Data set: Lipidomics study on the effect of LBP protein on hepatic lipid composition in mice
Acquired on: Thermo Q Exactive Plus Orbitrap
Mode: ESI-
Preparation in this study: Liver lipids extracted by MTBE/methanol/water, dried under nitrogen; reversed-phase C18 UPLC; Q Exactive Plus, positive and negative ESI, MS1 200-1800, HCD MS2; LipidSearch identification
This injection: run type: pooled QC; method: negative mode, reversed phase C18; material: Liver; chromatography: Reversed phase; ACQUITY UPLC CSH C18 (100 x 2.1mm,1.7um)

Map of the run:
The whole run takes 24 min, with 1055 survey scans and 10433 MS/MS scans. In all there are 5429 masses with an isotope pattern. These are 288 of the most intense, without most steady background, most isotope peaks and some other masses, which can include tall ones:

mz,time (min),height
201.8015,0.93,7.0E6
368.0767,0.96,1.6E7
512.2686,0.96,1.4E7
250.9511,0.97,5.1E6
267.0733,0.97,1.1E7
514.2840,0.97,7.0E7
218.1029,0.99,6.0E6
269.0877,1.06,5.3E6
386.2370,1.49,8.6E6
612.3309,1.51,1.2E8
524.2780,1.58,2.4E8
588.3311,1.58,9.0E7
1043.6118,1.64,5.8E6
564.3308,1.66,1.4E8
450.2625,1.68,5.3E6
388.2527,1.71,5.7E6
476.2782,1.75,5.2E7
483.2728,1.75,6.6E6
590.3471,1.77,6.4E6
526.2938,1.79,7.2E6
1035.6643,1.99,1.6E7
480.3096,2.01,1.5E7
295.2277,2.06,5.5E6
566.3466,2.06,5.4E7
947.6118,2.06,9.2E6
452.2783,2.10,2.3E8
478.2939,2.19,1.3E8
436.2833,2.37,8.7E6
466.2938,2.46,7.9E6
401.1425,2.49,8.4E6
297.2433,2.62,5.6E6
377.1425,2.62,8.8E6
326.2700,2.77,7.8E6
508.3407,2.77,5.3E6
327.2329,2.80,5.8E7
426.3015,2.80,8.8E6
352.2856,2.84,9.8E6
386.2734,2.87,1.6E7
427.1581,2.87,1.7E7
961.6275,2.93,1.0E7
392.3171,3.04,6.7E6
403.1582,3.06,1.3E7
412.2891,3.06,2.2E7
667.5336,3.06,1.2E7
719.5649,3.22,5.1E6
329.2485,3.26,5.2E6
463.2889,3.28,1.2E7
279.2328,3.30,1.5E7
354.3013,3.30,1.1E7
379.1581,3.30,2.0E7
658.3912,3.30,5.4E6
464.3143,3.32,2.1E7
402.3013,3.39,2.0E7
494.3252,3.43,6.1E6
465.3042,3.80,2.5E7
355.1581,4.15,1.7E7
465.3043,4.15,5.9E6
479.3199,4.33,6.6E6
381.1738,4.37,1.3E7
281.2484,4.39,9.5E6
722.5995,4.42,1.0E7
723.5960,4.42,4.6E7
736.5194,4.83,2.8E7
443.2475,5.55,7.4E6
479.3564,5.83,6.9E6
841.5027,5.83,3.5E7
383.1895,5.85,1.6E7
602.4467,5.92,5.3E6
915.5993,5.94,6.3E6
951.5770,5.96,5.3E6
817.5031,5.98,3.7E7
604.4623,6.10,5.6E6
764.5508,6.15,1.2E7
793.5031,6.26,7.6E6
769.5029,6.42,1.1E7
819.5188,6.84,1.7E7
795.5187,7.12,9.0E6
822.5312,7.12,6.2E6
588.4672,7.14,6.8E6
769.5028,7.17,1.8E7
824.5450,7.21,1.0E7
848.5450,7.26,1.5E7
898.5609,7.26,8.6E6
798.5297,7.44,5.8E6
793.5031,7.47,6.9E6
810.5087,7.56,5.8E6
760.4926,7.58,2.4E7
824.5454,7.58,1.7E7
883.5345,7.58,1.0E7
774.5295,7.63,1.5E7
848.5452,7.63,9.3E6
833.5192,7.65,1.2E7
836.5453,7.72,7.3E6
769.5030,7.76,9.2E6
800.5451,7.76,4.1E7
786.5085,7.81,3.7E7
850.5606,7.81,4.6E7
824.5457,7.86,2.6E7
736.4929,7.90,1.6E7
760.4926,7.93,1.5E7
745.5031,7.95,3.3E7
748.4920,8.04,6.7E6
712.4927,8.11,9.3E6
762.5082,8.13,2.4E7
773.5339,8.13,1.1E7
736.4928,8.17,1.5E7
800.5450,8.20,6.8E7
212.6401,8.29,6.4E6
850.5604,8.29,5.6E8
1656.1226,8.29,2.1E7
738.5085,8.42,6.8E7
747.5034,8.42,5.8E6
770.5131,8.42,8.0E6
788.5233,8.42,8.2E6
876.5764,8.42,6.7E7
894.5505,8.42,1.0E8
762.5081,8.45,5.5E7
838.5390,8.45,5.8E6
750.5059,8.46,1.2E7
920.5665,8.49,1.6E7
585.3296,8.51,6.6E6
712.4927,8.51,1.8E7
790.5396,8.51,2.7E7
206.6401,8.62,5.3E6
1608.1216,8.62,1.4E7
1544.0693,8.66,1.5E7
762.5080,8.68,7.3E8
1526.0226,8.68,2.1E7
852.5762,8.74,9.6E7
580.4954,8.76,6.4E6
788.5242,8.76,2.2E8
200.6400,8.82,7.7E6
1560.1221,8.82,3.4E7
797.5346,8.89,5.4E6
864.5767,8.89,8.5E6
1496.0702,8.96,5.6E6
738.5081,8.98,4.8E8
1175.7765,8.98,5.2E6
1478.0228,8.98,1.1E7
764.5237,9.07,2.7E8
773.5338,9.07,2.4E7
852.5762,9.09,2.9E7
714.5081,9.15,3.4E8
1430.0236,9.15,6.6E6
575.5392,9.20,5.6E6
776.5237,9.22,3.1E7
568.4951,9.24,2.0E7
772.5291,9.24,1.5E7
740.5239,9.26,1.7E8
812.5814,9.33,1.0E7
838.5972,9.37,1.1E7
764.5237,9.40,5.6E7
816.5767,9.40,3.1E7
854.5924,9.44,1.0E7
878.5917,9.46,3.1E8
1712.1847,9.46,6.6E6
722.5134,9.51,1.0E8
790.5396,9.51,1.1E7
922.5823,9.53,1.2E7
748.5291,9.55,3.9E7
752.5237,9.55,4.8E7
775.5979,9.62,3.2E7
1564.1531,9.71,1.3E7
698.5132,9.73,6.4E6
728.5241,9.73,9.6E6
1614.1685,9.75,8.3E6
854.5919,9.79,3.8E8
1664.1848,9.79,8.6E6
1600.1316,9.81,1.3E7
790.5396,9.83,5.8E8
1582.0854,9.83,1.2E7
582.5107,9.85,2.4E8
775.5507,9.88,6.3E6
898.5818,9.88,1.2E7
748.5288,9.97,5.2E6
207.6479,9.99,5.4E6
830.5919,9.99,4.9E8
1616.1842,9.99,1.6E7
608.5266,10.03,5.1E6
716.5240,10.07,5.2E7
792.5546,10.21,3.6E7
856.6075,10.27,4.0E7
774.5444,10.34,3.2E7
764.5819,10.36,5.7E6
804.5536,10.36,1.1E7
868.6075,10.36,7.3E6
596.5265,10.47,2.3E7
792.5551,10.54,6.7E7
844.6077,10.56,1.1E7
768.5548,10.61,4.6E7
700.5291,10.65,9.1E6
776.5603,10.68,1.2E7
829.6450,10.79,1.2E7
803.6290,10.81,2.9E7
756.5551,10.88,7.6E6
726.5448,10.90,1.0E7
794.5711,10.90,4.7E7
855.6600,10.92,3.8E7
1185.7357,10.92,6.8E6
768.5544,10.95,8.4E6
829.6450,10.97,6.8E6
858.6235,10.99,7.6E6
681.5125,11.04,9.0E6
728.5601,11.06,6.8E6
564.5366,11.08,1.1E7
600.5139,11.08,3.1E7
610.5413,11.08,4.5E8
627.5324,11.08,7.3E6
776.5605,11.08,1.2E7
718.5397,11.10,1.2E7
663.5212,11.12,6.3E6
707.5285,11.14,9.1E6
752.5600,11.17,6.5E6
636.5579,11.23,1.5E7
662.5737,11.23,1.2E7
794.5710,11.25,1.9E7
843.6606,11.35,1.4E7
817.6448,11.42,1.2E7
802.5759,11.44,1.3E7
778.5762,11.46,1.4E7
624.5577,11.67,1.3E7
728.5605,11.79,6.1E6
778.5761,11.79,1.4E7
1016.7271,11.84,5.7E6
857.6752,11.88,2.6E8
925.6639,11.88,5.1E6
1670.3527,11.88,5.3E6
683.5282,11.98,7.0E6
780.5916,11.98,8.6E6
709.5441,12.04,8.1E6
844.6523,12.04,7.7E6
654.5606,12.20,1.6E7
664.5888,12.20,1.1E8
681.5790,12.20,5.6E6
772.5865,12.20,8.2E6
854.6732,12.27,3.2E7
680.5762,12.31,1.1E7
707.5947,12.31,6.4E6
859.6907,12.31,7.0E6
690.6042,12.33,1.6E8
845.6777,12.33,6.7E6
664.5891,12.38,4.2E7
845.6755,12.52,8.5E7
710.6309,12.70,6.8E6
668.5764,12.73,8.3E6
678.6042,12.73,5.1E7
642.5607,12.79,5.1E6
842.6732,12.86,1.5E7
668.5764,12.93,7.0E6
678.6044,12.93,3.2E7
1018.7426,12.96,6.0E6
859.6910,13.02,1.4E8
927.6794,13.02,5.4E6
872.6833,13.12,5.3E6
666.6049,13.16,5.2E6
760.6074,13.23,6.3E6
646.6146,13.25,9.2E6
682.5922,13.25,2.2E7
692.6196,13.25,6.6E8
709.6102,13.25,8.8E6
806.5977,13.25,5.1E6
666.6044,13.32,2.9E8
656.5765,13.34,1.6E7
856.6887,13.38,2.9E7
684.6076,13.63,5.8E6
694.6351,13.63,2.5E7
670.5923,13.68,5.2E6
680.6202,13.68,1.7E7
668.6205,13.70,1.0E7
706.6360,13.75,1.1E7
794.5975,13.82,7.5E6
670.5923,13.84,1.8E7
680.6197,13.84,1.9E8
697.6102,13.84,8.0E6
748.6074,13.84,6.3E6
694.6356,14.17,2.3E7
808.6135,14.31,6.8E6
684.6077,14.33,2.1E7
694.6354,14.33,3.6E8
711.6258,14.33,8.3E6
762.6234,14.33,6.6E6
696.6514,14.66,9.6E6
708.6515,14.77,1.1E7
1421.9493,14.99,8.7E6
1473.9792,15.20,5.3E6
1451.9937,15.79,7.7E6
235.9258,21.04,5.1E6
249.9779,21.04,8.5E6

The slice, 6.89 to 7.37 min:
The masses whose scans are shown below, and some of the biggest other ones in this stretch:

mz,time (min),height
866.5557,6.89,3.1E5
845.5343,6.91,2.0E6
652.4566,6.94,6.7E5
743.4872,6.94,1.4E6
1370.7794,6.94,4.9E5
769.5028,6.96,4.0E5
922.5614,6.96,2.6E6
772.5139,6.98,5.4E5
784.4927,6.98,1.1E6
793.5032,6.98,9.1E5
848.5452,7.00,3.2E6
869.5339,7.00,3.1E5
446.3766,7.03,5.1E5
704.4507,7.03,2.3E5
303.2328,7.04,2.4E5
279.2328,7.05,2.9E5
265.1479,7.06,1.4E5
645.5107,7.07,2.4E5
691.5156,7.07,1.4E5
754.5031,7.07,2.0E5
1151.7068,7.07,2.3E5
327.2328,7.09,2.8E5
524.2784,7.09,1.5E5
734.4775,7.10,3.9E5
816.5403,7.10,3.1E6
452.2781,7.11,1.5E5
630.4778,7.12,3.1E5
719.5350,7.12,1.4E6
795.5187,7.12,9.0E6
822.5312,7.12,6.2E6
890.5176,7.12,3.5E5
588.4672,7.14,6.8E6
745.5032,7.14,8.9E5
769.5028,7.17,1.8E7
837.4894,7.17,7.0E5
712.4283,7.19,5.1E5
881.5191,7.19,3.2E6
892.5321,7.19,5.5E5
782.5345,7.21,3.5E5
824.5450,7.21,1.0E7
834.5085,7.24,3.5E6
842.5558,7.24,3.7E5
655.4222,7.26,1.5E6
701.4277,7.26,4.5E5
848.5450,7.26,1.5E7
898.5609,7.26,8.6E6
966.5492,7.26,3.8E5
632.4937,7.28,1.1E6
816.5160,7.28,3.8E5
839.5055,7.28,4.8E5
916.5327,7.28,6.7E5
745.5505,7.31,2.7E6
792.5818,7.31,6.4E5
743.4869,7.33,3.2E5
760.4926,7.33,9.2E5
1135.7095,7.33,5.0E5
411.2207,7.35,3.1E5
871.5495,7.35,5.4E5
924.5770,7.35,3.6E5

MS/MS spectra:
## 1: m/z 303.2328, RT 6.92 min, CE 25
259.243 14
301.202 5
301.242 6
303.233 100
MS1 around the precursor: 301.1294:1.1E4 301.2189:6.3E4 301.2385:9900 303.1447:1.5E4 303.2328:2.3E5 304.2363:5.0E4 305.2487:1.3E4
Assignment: The ion is C20H31O2-. May be an in-source fragment.

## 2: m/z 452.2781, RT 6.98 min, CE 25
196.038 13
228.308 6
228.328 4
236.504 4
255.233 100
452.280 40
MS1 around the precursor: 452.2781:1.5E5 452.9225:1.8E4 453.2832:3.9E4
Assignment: Probably LPE 16:0, C21H44NO7P, as [M-H]-.

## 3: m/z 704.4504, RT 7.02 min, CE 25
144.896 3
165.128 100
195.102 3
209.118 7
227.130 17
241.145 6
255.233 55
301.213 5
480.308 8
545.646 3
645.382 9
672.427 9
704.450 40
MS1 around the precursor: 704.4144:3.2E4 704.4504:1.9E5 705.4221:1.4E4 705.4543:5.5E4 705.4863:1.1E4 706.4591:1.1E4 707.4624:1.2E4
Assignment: Probably PC 28:2;O2, C36H68NO10P, as [M-H]-.

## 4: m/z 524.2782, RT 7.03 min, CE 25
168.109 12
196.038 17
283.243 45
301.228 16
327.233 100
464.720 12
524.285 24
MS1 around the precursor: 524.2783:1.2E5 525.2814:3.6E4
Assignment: LPE 22:6, C27H44NO7P, [M-H]-; lysophosphatidylethanolamine by its class-specific fragments. The chain is known only by its carbons and double bonds.

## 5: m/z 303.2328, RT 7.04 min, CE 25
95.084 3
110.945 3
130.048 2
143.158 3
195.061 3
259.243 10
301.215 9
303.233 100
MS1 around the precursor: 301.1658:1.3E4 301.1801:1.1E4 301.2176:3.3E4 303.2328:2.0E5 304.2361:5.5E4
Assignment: Neutral losses: CO2 to 259.243. Likely formula C20H32O2 ([M-H]-, ion C20H31O2-).

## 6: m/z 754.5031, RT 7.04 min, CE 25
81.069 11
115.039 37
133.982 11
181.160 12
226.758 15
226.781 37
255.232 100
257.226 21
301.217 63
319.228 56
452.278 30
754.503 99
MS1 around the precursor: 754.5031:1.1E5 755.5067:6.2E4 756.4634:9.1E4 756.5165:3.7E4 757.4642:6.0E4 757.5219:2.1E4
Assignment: The ion is C41H73NO9P-. Likely class: Glycerophospholipids.

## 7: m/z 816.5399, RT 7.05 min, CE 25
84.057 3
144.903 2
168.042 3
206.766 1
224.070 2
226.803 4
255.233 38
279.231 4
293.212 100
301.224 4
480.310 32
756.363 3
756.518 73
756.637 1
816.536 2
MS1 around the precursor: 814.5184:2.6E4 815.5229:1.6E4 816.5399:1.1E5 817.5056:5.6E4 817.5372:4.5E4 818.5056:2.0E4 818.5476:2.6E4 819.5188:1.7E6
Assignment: Likely formula C42H78NO9P ([M+HCOO]-, ion C43H79NO11P-).

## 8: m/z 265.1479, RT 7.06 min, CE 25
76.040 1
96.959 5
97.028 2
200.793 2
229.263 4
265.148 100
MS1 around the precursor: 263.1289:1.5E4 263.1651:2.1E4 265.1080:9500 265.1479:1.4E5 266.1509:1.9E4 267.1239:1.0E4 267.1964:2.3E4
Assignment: Reads as inorganic or metal-containing ion. This scan alone may not settle the call.

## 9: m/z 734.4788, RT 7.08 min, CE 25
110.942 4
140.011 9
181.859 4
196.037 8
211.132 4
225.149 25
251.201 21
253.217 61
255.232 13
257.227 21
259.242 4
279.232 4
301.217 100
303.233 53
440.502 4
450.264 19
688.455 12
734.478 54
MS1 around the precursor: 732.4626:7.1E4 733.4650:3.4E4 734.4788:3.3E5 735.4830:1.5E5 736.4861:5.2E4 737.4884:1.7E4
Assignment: Lipid: PE 36:6 (C41H70NO8P, [M-H]-). Only the total of carbons and double bonds is known.

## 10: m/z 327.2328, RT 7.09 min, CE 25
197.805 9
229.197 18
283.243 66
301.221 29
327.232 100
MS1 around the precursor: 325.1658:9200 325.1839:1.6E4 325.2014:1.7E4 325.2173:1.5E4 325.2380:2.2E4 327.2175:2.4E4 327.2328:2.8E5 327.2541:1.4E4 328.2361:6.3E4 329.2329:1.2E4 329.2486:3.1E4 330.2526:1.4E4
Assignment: Neutral losses: CO2 to 283.243. Ion formula probably C22H31O2-. May be an in-source fragment.

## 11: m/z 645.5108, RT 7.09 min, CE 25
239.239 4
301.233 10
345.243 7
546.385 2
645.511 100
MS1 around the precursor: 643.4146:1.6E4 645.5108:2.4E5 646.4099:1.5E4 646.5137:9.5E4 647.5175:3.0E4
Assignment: Ion formula probably C40H69O6-. This scan alone may not settle the call.

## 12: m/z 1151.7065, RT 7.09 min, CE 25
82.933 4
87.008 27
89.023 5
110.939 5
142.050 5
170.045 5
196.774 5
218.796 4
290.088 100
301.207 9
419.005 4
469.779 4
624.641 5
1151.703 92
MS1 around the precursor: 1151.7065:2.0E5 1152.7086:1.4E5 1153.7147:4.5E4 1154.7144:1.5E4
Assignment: Likely formula C57H104N2O21 ([M-H]-, ion C57H103N2O21-). Likely class: Sphingolipids.

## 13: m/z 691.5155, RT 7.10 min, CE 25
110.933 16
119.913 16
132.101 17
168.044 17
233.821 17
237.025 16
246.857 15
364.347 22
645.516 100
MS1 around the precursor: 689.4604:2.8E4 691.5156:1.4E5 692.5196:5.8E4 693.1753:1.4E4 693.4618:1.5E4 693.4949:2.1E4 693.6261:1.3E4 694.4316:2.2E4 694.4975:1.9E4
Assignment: Ion formula probably C41H71O8-. This scan alone may not settle the call.

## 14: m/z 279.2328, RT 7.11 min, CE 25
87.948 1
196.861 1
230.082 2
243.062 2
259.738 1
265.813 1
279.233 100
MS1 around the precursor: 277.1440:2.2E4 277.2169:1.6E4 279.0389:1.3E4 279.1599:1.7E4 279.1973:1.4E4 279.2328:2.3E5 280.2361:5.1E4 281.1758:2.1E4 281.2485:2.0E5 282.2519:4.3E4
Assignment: The ion is C18H31O2-. May be an in-source fragment.

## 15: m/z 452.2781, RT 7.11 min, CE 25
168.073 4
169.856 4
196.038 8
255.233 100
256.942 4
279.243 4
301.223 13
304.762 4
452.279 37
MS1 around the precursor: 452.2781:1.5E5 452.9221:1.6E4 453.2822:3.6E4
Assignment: [M-H]- of LPE 16:0, C21H44NO7P (rule-based lipid annotation). The spectrum gives chain length, not branching or attachment site.

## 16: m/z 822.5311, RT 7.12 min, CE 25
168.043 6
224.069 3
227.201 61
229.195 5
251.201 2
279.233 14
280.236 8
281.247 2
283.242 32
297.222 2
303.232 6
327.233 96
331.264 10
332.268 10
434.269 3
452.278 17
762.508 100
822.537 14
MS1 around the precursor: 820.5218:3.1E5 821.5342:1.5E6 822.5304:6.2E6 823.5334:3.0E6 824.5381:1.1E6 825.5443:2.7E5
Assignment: Level 3: PC 14:0_22:6 | C44H76NO8P | [M+HCOO]-. Double-bond positions are not determined.

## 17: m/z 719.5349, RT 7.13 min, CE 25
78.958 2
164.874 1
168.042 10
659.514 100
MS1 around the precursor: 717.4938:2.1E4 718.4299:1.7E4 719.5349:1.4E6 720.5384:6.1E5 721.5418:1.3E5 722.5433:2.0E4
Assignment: Neutral losses: C2H4O2 to 659.514. Probably SM 32:1;O2, C37H75N2O6P, as [M+HCOO]-.

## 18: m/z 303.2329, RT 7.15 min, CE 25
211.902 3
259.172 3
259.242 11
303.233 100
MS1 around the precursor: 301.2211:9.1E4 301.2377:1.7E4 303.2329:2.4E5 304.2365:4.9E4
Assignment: The ion is C20H31O2-. May be an in-source fragment.

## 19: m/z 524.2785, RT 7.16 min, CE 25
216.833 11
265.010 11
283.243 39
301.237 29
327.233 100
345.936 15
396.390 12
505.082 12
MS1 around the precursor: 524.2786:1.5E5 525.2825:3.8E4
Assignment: Ion formula probably C27H43NO7P-.

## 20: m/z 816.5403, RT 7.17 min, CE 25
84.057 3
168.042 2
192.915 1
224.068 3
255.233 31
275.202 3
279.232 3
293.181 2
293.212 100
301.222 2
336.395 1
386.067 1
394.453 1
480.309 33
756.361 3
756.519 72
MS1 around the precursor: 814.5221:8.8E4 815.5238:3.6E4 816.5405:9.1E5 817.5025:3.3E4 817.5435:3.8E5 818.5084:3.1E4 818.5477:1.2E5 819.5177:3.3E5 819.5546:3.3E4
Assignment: Likely formula C42H78NO9P ([M+HCOO]-, ion C43H79NO11P-).

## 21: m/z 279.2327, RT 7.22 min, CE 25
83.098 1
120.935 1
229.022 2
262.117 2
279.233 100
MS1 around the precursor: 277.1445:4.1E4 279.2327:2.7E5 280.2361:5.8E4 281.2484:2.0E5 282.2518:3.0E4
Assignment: The ion is C18H31O2-. May be an in-source fragment.

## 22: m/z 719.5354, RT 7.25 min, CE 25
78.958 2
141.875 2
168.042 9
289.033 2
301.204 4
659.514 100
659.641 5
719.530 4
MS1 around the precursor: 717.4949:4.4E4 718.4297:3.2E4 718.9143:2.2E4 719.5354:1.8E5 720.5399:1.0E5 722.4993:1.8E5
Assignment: Level 3: SM 32:1;O2 | C37H75N2O6P | [M+HCOO]-.

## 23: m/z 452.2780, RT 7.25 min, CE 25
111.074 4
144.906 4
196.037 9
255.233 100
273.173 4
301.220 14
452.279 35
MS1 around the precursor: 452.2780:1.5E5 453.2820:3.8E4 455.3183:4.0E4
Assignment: Level 3: LPE 16:0 | C21H44NO7P | [M-H]-.

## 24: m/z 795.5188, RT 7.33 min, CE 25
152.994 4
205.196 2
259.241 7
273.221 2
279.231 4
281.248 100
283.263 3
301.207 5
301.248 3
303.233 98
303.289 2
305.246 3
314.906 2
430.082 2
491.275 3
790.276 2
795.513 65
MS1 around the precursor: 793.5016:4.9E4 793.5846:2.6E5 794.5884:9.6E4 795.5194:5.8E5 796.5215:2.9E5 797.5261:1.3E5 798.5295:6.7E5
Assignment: The ion is C44H76O10P-.

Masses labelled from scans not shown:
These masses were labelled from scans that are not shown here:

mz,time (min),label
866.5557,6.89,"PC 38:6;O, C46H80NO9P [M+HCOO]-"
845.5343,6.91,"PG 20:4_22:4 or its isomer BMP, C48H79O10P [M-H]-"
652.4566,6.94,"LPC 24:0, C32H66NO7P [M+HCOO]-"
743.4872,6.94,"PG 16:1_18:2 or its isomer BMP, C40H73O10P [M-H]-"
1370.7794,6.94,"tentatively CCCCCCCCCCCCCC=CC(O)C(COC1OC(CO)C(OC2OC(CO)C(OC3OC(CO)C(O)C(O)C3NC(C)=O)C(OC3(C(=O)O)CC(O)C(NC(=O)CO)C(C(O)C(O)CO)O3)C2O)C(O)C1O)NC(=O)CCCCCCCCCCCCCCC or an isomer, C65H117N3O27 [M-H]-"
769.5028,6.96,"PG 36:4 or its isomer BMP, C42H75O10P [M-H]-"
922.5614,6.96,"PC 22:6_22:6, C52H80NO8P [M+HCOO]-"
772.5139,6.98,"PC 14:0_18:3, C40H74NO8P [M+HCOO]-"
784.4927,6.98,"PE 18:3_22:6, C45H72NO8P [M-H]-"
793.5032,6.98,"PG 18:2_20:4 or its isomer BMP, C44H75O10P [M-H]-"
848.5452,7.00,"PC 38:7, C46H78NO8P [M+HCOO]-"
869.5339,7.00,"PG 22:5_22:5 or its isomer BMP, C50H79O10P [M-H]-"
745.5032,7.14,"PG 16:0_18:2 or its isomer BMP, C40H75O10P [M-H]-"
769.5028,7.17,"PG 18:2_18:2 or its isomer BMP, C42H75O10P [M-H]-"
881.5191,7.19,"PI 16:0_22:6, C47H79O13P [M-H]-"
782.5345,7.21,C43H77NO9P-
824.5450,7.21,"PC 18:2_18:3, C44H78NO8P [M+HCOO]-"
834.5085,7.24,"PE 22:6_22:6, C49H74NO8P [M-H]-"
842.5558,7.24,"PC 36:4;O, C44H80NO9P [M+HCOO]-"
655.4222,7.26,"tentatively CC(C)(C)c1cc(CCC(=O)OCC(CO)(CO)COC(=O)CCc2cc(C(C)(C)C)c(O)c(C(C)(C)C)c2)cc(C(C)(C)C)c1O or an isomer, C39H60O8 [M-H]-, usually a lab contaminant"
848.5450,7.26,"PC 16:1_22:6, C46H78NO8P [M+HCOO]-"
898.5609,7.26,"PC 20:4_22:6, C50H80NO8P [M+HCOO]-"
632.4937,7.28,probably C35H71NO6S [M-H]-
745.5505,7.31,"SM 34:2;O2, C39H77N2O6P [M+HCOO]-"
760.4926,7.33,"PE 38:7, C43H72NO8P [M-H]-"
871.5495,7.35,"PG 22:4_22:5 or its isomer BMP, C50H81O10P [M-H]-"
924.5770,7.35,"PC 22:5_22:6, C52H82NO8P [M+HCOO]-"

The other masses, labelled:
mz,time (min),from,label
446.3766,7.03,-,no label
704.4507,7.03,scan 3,"likely PC 28:2;O2, C36H68NO10P [M-H]-"
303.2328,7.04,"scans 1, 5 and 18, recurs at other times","probably C20H32O2 [M-H]- (perhaps background, or a peak's tail)"
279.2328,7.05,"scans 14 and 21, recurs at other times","probably C18H31O2- (perhaps background, or a peak's tail)"
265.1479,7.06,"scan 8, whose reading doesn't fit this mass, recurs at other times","no label (perhaps background, or a peak's tail)"
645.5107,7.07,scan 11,tentatively C40H69O6-
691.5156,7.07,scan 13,tentatively C41H71O8-
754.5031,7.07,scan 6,C41H73NO9P-
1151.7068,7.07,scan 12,probably C57H104N2O21 [M-H]-
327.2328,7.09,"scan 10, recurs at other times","tentatively C22H31O2- (perhaps background, or a peak's tail)"
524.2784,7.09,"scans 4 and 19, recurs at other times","LPE 22:6, C27H44NO7P [M-H]- (perhaps background, or a peak's tail)"
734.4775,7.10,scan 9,"PE 36:6, C41H70NO8P [M-H]-"
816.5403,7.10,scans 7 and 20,probably C42H78NO9P [M+HCOO]-
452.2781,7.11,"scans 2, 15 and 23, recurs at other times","likely LPE 16:0, C21H44NO7P [M-H]- (perhaps background, or a peak's tail)"
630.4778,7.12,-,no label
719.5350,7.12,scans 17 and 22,"likely SM 32:1;O2, C37H75N2O6P [M+HCOO]-"
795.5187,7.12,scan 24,C44H76O10P-
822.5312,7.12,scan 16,"PC 14:0_22:6, C44H76NO8P [M+HCOO]-"
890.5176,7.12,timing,probably [M+HCOO+HCOONa]- of the molecule that gives 822.5312 (PC 14:0_22:6)
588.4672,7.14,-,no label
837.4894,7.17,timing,probably [M-H+HCOONa]- of the molecule that gives 769.5028 (PG 18:2_18:2 or its isomer BMP)
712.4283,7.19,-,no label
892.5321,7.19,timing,probably [M+HCOO+HCOONa]- of the molecule that gives 824.5450 (PC 18:2_18:3)
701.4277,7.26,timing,"probably [M+HCOO]- of the molecule that gives 655.4222 (C39H60O8), usually a lab contaminant"
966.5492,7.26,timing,probably [M+HCOO+HCOONa]- of the molecule that gives 898.5609 (PC 20:4_22:6)
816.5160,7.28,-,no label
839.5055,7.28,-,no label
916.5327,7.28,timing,probably [M+HCOO+HCOONa]- of the molecule that gives 848.5450 (PC 16:1_22:6)
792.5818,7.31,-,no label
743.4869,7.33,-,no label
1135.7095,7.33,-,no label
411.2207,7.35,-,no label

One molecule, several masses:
- At 7.12 min, 2 masses probably come from one molecule, PC 14:0_22:6 (C44H76NO8P): 822.5312 [M+HCOO]- and 890.5176 [M+HCOO+HCOONa]-.
- At 7.17 min, 2 masses probably come from one molecule, PG 18:2_18:2 or its isomer BMP (C42H75O10P): 769.5028 [M-H]- and 837.4894 [M-H+HCOONa]-.
- At 7.21 min, 2 masses probably come from one molecule, PC 18:2_18:3 (C44H78NO8P): 824.5450 [M+HCOO]- and 892.5321 [M+HCOO+HCOONa]-.
- At 7.26 min, 2 masses probably come from one molecule, PC 16:1_22:6 (C46H78NO8P): 848.5450 [M+HCOO]- and 916.5327 [M+HCOO+HCOONa]-.
- At 7.26 min, 2 masses probably come from one molecule, PC 20:4_22:6 (C50H80NO8P): 898.5609 [M+HCOO]- and 966.5492 [M+HCOO+HCOONa]-.
- At 7.26 min, 2 masses probably come from one molecule, tentatively CC(C)(C)c1cc(CCC(=O)OCC(CO)(CO)COC(=O)CCc2cc(C(C)(C)C)c(O)c(C(C)(C)C)c2)cc(C(C)(C)C)c1O or an isomer (C39H60O8), usually a lab contaminant: 655.4222 [M-H]- and 701.4277 [M+HCOO]-.